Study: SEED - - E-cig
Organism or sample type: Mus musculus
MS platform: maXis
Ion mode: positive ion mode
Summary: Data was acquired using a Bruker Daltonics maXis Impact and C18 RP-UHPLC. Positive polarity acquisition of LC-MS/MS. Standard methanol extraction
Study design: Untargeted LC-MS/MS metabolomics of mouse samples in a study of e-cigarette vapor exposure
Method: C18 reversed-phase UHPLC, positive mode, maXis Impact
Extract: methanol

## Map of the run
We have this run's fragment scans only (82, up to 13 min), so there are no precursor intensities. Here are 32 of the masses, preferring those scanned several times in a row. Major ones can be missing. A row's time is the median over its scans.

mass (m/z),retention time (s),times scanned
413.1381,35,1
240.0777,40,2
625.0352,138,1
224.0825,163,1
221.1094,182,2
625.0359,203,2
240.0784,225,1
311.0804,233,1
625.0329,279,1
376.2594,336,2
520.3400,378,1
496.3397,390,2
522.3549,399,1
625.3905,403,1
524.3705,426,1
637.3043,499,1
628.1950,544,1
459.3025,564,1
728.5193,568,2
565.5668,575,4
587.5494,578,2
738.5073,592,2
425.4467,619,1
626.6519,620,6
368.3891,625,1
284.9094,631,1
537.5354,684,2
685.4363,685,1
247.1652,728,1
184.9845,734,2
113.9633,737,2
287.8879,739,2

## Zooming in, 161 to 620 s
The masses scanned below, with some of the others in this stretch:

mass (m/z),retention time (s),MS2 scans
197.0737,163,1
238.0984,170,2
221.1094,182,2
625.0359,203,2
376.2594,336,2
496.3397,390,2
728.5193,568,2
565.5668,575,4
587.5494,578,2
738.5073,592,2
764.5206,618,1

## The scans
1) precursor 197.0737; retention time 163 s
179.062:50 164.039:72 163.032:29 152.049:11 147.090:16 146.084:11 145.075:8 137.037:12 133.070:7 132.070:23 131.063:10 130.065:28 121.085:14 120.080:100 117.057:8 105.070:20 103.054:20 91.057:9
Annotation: C9H13N2OS+ fits the precursor's mass; [M+H]+ of C9H12N2OS. Structure not assigned.
Assigned peaks:
  m/z 103.054 C8H7+ (loss of CH6N2OS)
  m/z 105.070 C8H9+ (loss of CH4N2OS)
  m/z 120.080 C8H10N+ (loss of CH3NOS)
  m/z 130.065 C9H8N+
  m/z 131.063 C5H11N2S+ (loss of C4H2O)
  m/z 145.075 C9H9N2+
  m/z 147.090 C9H11N2+ (loss of H2OS)
  m/z 163.032 C8H7N2S+
  m/z 179.062 C9H11N2S+ (loss of H2O)

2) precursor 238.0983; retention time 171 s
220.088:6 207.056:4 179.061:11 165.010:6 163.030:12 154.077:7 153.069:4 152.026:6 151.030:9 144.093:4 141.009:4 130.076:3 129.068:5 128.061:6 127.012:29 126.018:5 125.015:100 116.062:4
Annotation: Neutral formula C13H16ClNO ([M+H]+); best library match Ketamine, SMILES c1cccc(Cl)c1C1(NC)CCCCC1=O.
Assigned peaks:
  m/z 125.015 C7H6Cl+ chlorobenzyl
  m/z 129.068 C10H9+ (loss of C3H8ClNO)
  m/z 141.009 C7H6ClO+ (loss of C6H11N)
  m/z 151.030 C9H8Cl+ (loss of C4H9NO)
  m/z 152.026 C8H7ClN+ (loss of C5H10O)
  m/z 163.030 C10H8Cl+ (loss of C3H9NO)
  m/z 165.010 C9H6ClO+ (loss of C4H11N)
  m/z 179.061 C11H12Cl+ (loss of C2H5NO)
  m/z 207.056 C12H12ClO+ (loss of CH5N)
  m/z 220.088 C13H15ClN+ (loss of H2O)

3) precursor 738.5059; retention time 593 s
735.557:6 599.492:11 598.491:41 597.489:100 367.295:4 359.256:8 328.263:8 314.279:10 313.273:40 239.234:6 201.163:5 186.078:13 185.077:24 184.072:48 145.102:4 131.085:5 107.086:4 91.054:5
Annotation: Ion formula C41H73NO8P+; adduct and structure open.
Assigned peaks:
  m/z 91.054 C7H7+
  m/z 107.086 C8H11+
  m/z 131.085 C10H11+
  m/z 184.072 C5H15NO4P+
  m/z 201.163 C15H21+
  m/z 239.234 C16H31O+
  m/z 313.273 C19H37O3+
  m/z 328.263 C22H34NO+
  m/z 359.256 C23H35O3+
  m/z 597.489 C39H65O4+ (loss of C2H8NO4P)

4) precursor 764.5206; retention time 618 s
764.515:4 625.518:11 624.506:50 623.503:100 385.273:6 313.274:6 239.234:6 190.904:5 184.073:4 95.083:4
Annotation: phosphatidylethanolamine; PE 38:6; C43H74NO8P; [M+H]+. Only the total of carbons and double bonds is known.
Assigned peaks:
  m/z 239.234 C16H31O+
  m/z 313.274 C19H37O3+
  m/z 623.503 C41H67O4+ (loss of C2H8NO4P)
  m/z 624.506 C37H71NO4P+ (loss of C6H4O4)
  m/z 625.518 C41H69O4+ (loss of C2H6NO4P)
  m/z 764.515 C43H75NO8P+ precursor

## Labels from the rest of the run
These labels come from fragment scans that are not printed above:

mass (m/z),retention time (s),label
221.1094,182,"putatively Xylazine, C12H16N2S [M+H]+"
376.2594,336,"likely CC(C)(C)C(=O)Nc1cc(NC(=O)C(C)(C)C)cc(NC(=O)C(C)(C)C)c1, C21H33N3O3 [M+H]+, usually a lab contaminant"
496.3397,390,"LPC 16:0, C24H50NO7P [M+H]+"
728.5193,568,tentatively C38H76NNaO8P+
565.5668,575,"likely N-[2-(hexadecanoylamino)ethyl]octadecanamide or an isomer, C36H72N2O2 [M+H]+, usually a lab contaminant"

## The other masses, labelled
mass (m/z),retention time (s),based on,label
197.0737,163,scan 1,probably C9H12N2OS [M+H]+
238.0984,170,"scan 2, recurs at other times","putatively Ketamine, C13H16ClNO [M+H]+ (perhaps background, or a peak's tail)"
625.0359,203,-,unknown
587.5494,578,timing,"probably [M+Na]+ of the molecule that gives 565.5668 (likely N-[2-(hexadecanoylamino)ethyl]octadecanamide or an isomer), usually a lab contaminant"
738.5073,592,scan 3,C41H73NO8P+
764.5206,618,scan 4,"PE 38:6, C43H74NO8P [M+H]+"

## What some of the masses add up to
- At 575 s, 2 masses probably come from one molecule, likely N-[2-(hexadecanoylamino)ethyl]octadecanamide or an isomer (C36H72N2O2), usually a lab contaminant: 565.5668 [M+H]+ and 587.5494 [M+Na]+.